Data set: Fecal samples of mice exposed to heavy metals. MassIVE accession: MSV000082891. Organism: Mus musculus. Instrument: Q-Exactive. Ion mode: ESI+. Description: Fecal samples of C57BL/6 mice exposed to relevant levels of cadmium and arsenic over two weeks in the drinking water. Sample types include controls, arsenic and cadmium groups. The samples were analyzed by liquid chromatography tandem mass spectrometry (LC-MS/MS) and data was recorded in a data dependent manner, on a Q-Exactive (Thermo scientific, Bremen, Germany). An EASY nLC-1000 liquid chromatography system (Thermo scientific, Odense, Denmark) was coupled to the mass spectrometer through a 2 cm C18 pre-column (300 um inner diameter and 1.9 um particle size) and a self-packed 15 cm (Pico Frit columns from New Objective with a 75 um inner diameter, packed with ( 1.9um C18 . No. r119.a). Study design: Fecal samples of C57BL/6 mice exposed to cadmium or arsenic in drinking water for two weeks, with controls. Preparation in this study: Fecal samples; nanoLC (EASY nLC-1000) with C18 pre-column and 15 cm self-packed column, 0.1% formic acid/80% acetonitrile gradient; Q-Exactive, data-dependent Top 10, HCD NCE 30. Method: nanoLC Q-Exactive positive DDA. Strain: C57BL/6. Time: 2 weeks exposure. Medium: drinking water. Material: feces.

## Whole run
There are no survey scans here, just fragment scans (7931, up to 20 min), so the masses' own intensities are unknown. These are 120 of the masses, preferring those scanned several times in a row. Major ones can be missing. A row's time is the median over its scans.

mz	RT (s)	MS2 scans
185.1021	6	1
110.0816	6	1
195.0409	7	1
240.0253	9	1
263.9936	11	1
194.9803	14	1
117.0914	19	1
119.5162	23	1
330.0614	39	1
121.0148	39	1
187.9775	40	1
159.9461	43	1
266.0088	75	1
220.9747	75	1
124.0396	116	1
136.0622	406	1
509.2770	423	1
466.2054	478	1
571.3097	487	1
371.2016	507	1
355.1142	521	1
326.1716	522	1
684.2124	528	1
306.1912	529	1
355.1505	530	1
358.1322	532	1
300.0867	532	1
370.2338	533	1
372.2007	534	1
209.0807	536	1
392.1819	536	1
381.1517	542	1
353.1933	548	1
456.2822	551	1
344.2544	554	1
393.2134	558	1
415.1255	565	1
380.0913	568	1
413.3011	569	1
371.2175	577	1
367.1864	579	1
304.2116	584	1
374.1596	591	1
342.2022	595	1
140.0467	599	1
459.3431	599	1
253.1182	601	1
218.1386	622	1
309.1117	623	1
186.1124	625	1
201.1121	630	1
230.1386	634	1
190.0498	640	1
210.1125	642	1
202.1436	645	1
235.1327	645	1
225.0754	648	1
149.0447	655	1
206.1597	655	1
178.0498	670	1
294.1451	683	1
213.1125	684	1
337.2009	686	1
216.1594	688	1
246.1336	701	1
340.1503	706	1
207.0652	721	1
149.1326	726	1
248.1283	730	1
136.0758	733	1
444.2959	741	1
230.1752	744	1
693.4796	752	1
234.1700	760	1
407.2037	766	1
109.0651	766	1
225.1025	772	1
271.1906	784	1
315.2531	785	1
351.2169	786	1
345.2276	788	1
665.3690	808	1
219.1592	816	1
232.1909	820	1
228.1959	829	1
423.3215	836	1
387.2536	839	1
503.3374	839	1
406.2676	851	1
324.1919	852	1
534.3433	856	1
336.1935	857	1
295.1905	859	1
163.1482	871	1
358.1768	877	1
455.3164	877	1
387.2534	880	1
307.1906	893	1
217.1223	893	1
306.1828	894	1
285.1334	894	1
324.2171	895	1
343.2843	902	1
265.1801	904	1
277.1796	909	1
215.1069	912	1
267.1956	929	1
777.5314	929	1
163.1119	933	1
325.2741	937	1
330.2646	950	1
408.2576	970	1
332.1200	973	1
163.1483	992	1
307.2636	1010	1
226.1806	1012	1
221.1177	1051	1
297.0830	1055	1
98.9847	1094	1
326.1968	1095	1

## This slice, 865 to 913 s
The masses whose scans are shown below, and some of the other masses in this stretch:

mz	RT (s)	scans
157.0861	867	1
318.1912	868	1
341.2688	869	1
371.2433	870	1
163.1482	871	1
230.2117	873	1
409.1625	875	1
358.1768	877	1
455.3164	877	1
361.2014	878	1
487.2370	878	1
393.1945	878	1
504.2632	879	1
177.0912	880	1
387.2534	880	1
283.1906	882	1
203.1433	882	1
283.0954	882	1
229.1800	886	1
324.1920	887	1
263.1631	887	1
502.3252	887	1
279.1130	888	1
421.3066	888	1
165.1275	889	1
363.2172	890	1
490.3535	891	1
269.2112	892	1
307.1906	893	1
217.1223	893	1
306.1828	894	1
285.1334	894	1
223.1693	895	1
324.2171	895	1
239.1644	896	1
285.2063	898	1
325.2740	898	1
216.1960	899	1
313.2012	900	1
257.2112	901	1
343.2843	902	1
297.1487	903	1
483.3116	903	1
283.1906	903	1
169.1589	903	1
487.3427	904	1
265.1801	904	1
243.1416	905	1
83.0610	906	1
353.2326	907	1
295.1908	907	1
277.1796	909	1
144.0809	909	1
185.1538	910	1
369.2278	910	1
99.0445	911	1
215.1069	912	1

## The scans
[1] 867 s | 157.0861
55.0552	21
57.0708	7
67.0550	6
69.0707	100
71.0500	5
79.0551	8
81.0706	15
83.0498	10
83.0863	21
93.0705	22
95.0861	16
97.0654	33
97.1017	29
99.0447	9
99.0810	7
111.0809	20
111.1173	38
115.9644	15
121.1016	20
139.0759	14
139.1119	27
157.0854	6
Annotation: Likely formula C8H12O3 ([M+H]+, ion C8H13O3+). Confidence 0.75.
Annotated peaks:
- 157.0854 C8H13O3+ (precursor)
- 139.0759 C8H11O2+ loss of H2O
- 111.0809 C7H11O+ loss of CH2O2
- 99.0810 C6H11O+ loss of C2H2O2
- 99.0447 C5H7O2+ loss of C3H6O
- 97.0654 C6H9O+ loss of C2H4O2
- 95.0861 C7H11+ loss of CH2O3
- 93.0705 C7H9+ loss of CH2O2 + H2O
- 83.0863 C6H11+ loss of C2H2O3
- 83.0498 C5H7O+ loss of C3H6O2
- 81.0706 C6H9+ loss of C2H4O3
- 79.0551 C6H7+ loss of C2H6O3
- 71.0500 C4H7O+ loss of C4H6O2
- 69.0707 C5H9+ loss of C3H4O3
- 67.0550 C5H7+ loss of C3H6O3
- 57.0708 C4H9+
- 55.0552 C4H7+

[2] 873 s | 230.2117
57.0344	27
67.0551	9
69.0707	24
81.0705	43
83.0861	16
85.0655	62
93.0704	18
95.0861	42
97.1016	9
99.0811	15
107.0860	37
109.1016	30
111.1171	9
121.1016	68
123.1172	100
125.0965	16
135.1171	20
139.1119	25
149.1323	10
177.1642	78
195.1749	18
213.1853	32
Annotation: The ion is C13H28NO2+. Confidence 1.00.
Annotated peaks:
- 213.1853 C13H25O2+ loss of NH3
- 195.1749 C13H23O+ loss of H2O + NH3
- 177.1642 C13H21+ loss of 2 H2O + NH3
- 149.1323 C11H17+
- 135.1171 C10H15+
- 125.0965 C8H13O+
- 123.1172 C9H15+
- 121.1016 C9H13+
- 111.1171 C8H15+
- 109.1016 C8H13+
- 107.0860 C8H11+
- 99.0811 C6H11O+
- 97.1016 C7H13+
- 95.0861 C7H11+
- 93.0704 C7H9+
- 85.0655 C5H9O+
- 83.0861 C6H11+
- 81.0705 C6H9+
- 69.0707 C5H9+
- 67.0551 C5H7+
- 57.0344 C3H5O+

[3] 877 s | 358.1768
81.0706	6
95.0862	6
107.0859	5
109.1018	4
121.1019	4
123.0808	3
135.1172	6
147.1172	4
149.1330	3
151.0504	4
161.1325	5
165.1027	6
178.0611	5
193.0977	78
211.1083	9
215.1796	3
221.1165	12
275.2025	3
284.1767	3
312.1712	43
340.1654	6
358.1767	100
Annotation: Likely formula C19H23N3O4 ([M+H]+, ion C19H24N3O4+). Confidence 0.86.
Annotated peaks:
- 358.1767 C19H24N3O4+ (precursor)
- 340.1654 C19H22N3O3+ loss of H2O
- 312.1712 C18H22N3O2+ loss of CH2O2
- 284.1767 C17H22N3O+ loss of C2H2O3
- 221.1165 C11H15N3O2+•
- 211.1083 C10H15N2O3+
- 193.0977 C10H13N2O2+
- 178.0611 C8H8N3O2+
- 165.1027 C9H13N2O+
- 161.1325 C12H17+
- 151.0504 C7H7N2O2+
- 149.1330 C11H17+
- 147.1172 C11H15+
- 135.1172 C10H15+
- 121.1019 C9H13+
- 109.1018 C8H13+
- 107.0859 C8H11+
- 95.0862 C7H11+
- 81.0706 C6H9+

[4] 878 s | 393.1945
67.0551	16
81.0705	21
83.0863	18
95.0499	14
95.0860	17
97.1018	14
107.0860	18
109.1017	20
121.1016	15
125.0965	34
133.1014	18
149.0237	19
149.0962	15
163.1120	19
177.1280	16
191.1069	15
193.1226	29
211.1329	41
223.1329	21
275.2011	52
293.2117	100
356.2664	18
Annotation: Fragments with one fitting formula: 133.1014 C10H13+, 121.1016 C9H13+, 109.1017 C8H13+, 107.0860 C8H11+, 97.1018 C7H13+, 95.0860 C7H11+, 95.0499 C6H7O+, 83.0863 C6H11+, 81.0705 C6H9+, 67.0551 C5H7+. Ranked ion formulas (unconfirmed): C18H33O7S+ 0.23.

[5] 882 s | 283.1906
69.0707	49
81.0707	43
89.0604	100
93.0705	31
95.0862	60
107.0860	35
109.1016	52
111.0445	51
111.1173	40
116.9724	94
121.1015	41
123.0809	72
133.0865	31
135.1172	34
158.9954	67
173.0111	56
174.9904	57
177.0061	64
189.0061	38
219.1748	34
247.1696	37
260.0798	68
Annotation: Likely formula C16H26O4 ([M+H]+, ion C16H27O4+). Confidence 0.76.
Annotated peaks:
- 247.1696 C16H23O2+ loss of 2 H2O
- 219.1748 C15H23O+ loss of CH2O2 + H2O
- 135.1172 C10H15+
- 123.0809 C8H11O+
- 121.1015 C9H13+
- 111.1173 C8H15+
- 111.0445 C6H7O2+
- 109.1016 C8H13+
- 107.0860 C8H11+
- 95.0862 C7H11+
- 93.0705 C7H9+
- 81.0707 C6H9+
- 69.0707 C5H9+

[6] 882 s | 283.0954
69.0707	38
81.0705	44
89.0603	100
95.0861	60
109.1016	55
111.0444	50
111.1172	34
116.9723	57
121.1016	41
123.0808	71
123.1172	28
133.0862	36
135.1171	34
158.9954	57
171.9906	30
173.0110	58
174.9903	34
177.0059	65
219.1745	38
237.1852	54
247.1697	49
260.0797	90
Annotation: Fragments with one fitting formula: 123.1172 C9H15+, 121.1016 C9H13+, 111.1172 C8H15+, 109.1016 C8H13+, 95.0861 C7H11+, 89.0603 C4H9O2+, 81.0705 C6H9+, 69.0707 C5H9+. Commonly read as 89.0603 (polyethylene glycol unit), though other structures fit.

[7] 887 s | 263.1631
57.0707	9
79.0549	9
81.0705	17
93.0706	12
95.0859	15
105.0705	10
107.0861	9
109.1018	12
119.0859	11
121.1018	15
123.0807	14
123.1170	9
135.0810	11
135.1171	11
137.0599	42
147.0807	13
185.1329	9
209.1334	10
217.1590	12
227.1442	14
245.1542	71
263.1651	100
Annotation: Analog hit: FA 18:2;O3 | [M+H-2H2O]+ | delta -30.0470 | -C2H6. Ion formula C16H23O3+. Treat the relationship as a lead only.
Annotated peaks:
- 263.1651 C16H23O3+ (precursor)
- 245.1542 C16H21O2+ loss of H2O
- 227.1442 C16H19O+ loss of 2 H2O
- 217.1590 C15H21O+ loss of CH2O2
- 209.1334 C16H17+ loss of 3 H2O
- 135.1171 C10H15+
- 135.0810 C9H11O+
- 123.1170 C9H15+
- 123.0807 C8H11O+
- 121.1018 C9H13+
- 119.0859 C9H11+
- 109.1018 C8H13+
- 107.0861 C8H11+
- 105.0705 C8H9+
- 95.0859 C7H11+
- 93.0706 C7H9+
- 81.0705 C6H9+
- 79.0549 C6H7+

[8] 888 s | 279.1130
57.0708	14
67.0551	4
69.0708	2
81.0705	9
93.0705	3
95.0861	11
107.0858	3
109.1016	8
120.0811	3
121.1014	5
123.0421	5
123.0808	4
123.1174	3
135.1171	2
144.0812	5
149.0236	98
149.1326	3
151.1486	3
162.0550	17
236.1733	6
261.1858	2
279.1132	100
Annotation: Fragments with one fitting formula: 121.1014 C9H13+, 109.1016 C8H13+, 95.0861 C7H11+, 81.0705 C6H9+, 57.0708 C4H9+.

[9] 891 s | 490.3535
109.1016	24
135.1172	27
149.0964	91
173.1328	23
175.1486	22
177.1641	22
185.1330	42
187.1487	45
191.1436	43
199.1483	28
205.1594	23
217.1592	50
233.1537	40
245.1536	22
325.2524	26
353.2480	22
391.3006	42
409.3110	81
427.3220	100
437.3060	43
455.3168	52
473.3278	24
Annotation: The ion is C29H48NO5+. Confidence 0.97.
Annotated peaks:
- 473.3278 C29H45O5+ loss of NH3
- 455.3168 C29H43O4+ loss of H2O + NH3
- 437.3060 C29H41O3+ loss of 2 H2O + NH3
- 427.3220 C28H43O3+ loss of CH5NO2
- 409.3110 C28H41O2+
- 391.3006 C28H39O+
- 325.2524 C23H33O+
- 245.1536 C16H21O2+
- 233.1537 C15H21O2+
- 217.1592 C15H21O+
- 205.1594 C14H21O+
- 199.1483 C15H19+
- 191.1436 C13H19O+
- 187.1487 C14H19+
- 185.1330 C14H17+
- 177.1641 C13H21+
- 175.1486 C13H19+
- 173.1328 C13H17+
- 149.0964 C10H13O+
- 135.1172 C10H15+
- 109.1016 C8H13+

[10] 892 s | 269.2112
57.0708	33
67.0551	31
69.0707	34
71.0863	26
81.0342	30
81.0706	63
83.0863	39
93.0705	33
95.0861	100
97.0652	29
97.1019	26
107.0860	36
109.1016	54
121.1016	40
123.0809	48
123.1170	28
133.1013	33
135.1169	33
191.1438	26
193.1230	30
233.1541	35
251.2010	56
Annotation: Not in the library, but it fragments like FA 18:3;O offset by -26.0157 = -C2H2. So [M+H]+ of C16H28O3. The link is tentative.
Annotated peaks:
- 251.2010 C16H27O2+ loss of H2O
- 135.1169 C10H15+
- 133.1013 C10H13+
- 123.1170 C9H15+
- 123.0809 C8H11O+
- 121.1016 C9H13+
- 109.1016 C8H13+
- 107.0860 C8H11+
- 97.1019 C7H13+
- 97.0652 C6H9O+
- 95.0861 C7H11+
- 93.0705 C7H9+
- 83.0863 C6H11+
- 81.0706 C6H9+
- 81.0342 C5H5O+
- 71.0863 C5H11+
- 69.0707 C5H9+
- 67.0551 C5H7+
- 57.0708 C4H9+

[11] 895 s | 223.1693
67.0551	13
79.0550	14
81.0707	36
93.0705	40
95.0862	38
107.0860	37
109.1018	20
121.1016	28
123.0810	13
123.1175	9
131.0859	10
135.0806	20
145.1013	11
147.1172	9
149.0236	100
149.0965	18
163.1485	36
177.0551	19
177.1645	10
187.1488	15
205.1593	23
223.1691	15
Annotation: The ion is C14H23O2+. Confidence 1.00.
Annotated peaks:
- 223.1691 C14H23O2+ (precursor)
- 205.1593 C14H21O+ loss of H2O
- 187.1488 C14H19+ loss of 2 H2O
- 177.1645 C13H21+ loss of CH2O2
- 163.1485 C12H19+ loss of C2H4O2
- 149.0965 C10H13O+ loss of C4H10O
- 147.1172 C11H15+ loss of C3H8O2
- 145.1013 C11H13+
- 135.0806 C9H11O+ loss of C5H12O
- 123.1175 C9H15+
- 123.0810 C8H11O+
- 121.1016 C9H13+
- 109.1018 C8H13+
- 107.0860 C8H11+
- 95.0862 C7H11+
- 93.0705 C7H9+
- 81.0707 C6H9+
- 79.0550 C6H7+
- 67.0551 C5H7+

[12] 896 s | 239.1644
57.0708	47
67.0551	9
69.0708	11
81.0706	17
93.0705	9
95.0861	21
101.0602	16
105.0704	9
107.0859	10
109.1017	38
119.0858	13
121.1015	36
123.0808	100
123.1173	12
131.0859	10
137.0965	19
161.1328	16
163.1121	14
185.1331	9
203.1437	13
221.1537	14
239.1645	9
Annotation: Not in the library, but it fragments like 1-methyl-4-(6-methylhept-5-en-2-yl)-2,3-dioxabicyclo[2.2.2]oct-5-ene (CC(C)=CCCC(C)C12C=CC(C)(CC1)OO2) offset by +1.9793 = +O -CH2. Ion C14H23O3+, neutral C14H22O3. The formula is firmer than the structure.
Annotated peaks:
- 239.1645 C14H23O3+ (precursor)
- 221.1537 C14H21O2+ loss of H2O
- 203.1437 C14H19O+ loss of 2 H2O
- 163.1121 C11H15O+ loss of C3H8O2
- 161.1328 C12H17+ loss of C2H6O3
- 137.0965 C9H13O+
- 131.0859 C10H11+
- 123.1173 C9H15+
- 123.0808 C8H11O+
- 121.1015 C9H13+
- 119.0858 C9H11+
- 109.1017 C8H13+
- 107.0859 C8H11+
- 105.0704 C8H9+
- 95.0861 C7H11+
- 93.0705 C7H9+
- 81.0706 C6H9+
- 69.0708 C5H9+
- 67.0551 C5H7+
- 57.0708 C4H9+

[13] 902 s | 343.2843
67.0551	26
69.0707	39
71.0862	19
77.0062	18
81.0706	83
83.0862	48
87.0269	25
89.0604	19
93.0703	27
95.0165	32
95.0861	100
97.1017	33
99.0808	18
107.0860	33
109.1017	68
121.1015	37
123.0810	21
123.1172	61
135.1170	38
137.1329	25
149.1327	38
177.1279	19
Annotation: Level 3: related to FA 18:1;O2, with +C2H4 (+28.0313 Da). That gives C20H38O4 ([M+H]+). The formula is firmer than the structure.
Annotated peaks:
- 149.1327 C11H17+
- 137.1329 C10H17+
- 135.1170 C10H15+
- 123.1172 C9H15+
- 121.1015 C9H13+
- 109.1017 C8H13+
- 107.0860 C8H11+
- 99.0808 C6H11O+
- 97.1017 C7H13+
- 95.0861 C7H11+
- 93.0703 C7H9+
- 83.0862 C6H11+
- 81.0706 C6H9+
- 71.0862 C5H11+
- 69.0707 C5H9+
- 67.0551 C5H7+

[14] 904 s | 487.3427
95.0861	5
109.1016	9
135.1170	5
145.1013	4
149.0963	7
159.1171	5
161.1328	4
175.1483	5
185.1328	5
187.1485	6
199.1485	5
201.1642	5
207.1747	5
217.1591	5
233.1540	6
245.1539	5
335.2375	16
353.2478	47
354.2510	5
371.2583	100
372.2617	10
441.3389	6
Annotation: The ion is C30H47O5+. Confidence 1.00.
Annotated peaks:
- 441.3389 C29H45O3+ loss of CH2O2
- 371.2583 C24H35O3+
- 353.2478 C24H33O2+
- 245.1539 C16H21O2+
- 233.1540 C15H21O2+
- 217.1591 C15H21O+
- 207.1747 C14H23O+
- 201.1642 C15H21+
- 199.1485 C15H19+
- 187.1485 C14H19+
- 185.1328 C14H17+
- 175.1483 C13H19+
- 161.1328 C12H17+
- 159.1171 C12H15+
- 149.0963 C10H13O+
- 145.1013 C11H13+
- 135.1170 C10H15+
- 109.1016 C8H13+
- 95.0861 C7H11+

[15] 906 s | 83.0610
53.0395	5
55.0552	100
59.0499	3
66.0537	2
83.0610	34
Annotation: Likely formula C4H6N2 ([M+H]+, ion C4H7N2+).

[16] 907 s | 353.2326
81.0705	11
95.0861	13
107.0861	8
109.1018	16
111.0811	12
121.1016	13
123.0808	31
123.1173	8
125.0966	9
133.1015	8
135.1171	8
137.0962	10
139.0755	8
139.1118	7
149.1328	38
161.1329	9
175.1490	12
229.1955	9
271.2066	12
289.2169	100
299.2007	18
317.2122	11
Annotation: Likely formula C20H32O5 ([M+H]+, ion C20H33O5+). Confidence 0.90.
Annotated peaks:
- 317.2122 C20H29O3+ loss of 2 H2O
- 299.2007 C20H27O2+ loss of 3 H2O
- 289.2169 C19H29O2+ loss of CH2O2 + H2O
- 271.2066 C19H27O+
- 229.1955 C17H25+
- 175.1490 C13H19+
- 161.1329 C12H17+
- 149.1328 C11H17+
- 139.1118 C9H15O+
- 139.0755 C8H11O2+
- 137.0962 C9H13O+
- 135.1171 C10H15+
- 133.1015 C10H13+
- 125.0966 C8H13O+
- 123.1173 C9H15+
- 123.0808 C8H11O+
- 121.1016 C9H13+
- 111.0811 C7H11O+
- 109.1018 C8H13+
- 107.0861 C8H11+
- 95.0861 C7H11+
- 81.0705 C6H9+

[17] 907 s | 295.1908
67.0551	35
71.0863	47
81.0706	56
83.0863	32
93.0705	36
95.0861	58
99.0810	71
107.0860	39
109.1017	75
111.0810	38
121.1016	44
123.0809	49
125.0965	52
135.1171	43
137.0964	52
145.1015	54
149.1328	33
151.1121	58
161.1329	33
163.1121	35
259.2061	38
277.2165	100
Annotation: Ion formula probably C17H27O4+. Confidence 0.73.
Annotated peaks:
- 163.1121 C11H15O+
- 161.1329 C12H17+
- 151.1121 C10H15O+
- 149.1328 C11H17+
- 145.1015 C11H13+
- 137.0964 C9H13O+
- 135.1171 C10H15+
- 125.0965 C8H13O+
- 123.0809 C8H11O+
- 121.1016 C9H13+
- 111.0810 C7H11O+
- 109.1017 C8H13+
- 107.0860 C8H11+
- 99.0810 C6H11O+
- 95.0861 C7H11+
- 93.0705 C7H9+
- 83.0863 C6H11+
- 81.0706 C6H9+
- 71.0863 C5H11+
- 67.0551 C5H7+

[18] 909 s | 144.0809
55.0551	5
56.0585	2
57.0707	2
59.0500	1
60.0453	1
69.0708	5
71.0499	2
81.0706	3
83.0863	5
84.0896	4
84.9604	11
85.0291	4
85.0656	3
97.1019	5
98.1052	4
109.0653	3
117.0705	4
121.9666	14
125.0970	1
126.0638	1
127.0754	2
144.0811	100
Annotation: Ion formula probably C10H10N+.

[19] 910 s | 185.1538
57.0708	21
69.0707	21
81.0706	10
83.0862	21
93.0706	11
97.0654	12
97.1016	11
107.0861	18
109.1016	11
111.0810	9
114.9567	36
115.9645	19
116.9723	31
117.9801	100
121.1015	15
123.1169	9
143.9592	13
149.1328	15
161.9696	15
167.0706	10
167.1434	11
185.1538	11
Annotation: Likely formula C11H20O2 ([M+H]+, ion C11H21O2+). Some main peaks are unassigned, so the spectrum may be mixed.

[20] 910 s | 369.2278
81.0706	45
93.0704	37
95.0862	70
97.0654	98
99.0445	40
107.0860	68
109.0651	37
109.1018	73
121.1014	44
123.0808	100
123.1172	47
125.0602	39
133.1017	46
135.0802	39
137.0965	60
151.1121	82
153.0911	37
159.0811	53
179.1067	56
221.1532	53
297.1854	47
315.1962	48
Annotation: Precursor loses 3 H2O to 315.1962. Fragments with one fitting formula: 133.1017 C10H13+, 123.1172 C9H15+, 121.1014 C9H13+, 109.1018 C8H13+, 107.0860 C8H11+, 99.0445 C5H7O2+, 97.0654 C6H9O+, 95.0862 C7H11+, 93.0704 C7H9+, 81.0706 C6H9+.

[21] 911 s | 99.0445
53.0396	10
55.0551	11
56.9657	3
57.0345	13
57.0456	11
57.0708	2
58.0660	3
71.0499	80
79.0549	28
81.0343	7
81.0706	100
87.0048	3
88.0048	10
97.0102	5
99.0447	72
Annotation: Ion formula probably C5H7O2+. Possibly formed in the source.

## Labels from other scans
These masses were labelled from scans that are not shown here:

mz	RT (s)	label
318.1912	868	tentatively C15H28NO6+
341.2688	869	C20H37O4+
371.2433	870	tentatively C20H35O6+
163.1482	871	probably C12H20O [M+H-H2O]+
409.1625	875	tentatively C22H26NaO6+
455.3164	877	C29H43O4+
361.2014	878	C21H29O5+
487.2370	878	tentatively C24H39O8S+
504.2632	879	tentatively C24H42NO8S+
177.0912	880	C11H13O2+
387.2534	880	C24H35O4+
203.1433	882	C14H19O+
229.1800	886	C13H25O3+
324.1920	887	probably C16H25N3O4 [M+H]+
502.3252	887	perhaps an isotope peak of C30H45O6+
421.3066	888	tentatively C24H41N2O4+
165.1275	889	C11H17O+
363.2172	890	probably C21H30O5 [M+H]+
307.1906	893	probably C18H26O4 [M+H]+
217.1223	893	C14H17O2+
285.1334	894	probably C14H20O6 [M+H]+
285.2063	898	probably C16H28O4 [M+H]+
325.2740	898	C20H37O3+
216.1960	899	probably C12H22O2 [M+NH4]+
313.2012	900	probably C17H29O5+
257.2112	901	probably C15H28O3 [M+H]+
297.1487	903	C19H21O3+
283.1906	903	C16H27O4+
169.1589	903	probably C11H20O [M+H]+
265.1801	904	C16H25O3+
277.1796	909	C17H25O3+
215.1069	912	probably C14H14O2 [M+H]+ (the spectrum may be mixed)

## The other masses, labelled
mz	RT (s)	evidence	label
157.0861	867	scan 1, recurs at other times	probably C8H12O3 [M+H]+ (perhaps background, or a peak's tail)
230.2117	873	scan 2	C13H28NO2+
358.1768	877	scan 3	probably C19H23N3O4 [M+H]+
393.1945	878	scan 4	unknown
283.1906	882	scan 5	probably C16H26O4 [M+H]+
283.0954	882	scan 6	unknown
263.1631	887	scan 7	C16H23O3+
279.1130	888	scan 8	unknown
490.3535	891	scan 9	C29H48NO5+
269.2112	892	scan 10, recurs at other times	probably C16H28O3 [M+H]+ (perhaps background, or a peak's tail)
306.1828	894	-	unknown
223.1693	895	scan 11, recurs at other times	C14H23O2+ (perhaps background, or a peak's tail)
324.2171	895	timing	probably [M+NH4]+ of the molecule that gives 307.1906 (C18H26O4)
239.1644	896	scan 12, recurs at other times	C14H23O3+ (perhaps background, or a peak's tail)
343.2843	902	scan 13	probably C20H38O4 [M+H]+
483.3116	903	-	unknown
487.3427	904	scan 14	C30H47O5+
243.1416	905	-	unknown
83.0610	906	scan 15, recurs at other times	probably C4H6N2 [M+H]+ (perhaps background, or a peak's tail)
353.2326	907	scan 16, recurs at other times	probably C20H32O5 [M+H]+ (perhaps background, or a peak's tail)
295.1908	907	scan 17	tentatively C17H27O4+
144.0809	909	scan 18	tentatively C10H10N+
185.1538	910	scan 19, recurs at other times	probably C11H20O2 [M+H]+ (the spectrum may be mixed) (perhaps background, or a peak's tail)
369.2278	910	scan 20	unknown
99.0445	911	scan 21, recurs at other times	tentatively C5H7O2+ (perhaps background, or a peak's tail)

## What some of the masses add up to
- At 893 s, 2 masses probably come from one molecule, C18H26O4: 307.1906 [M+H]+ and 324.2171 [M+NH4]+.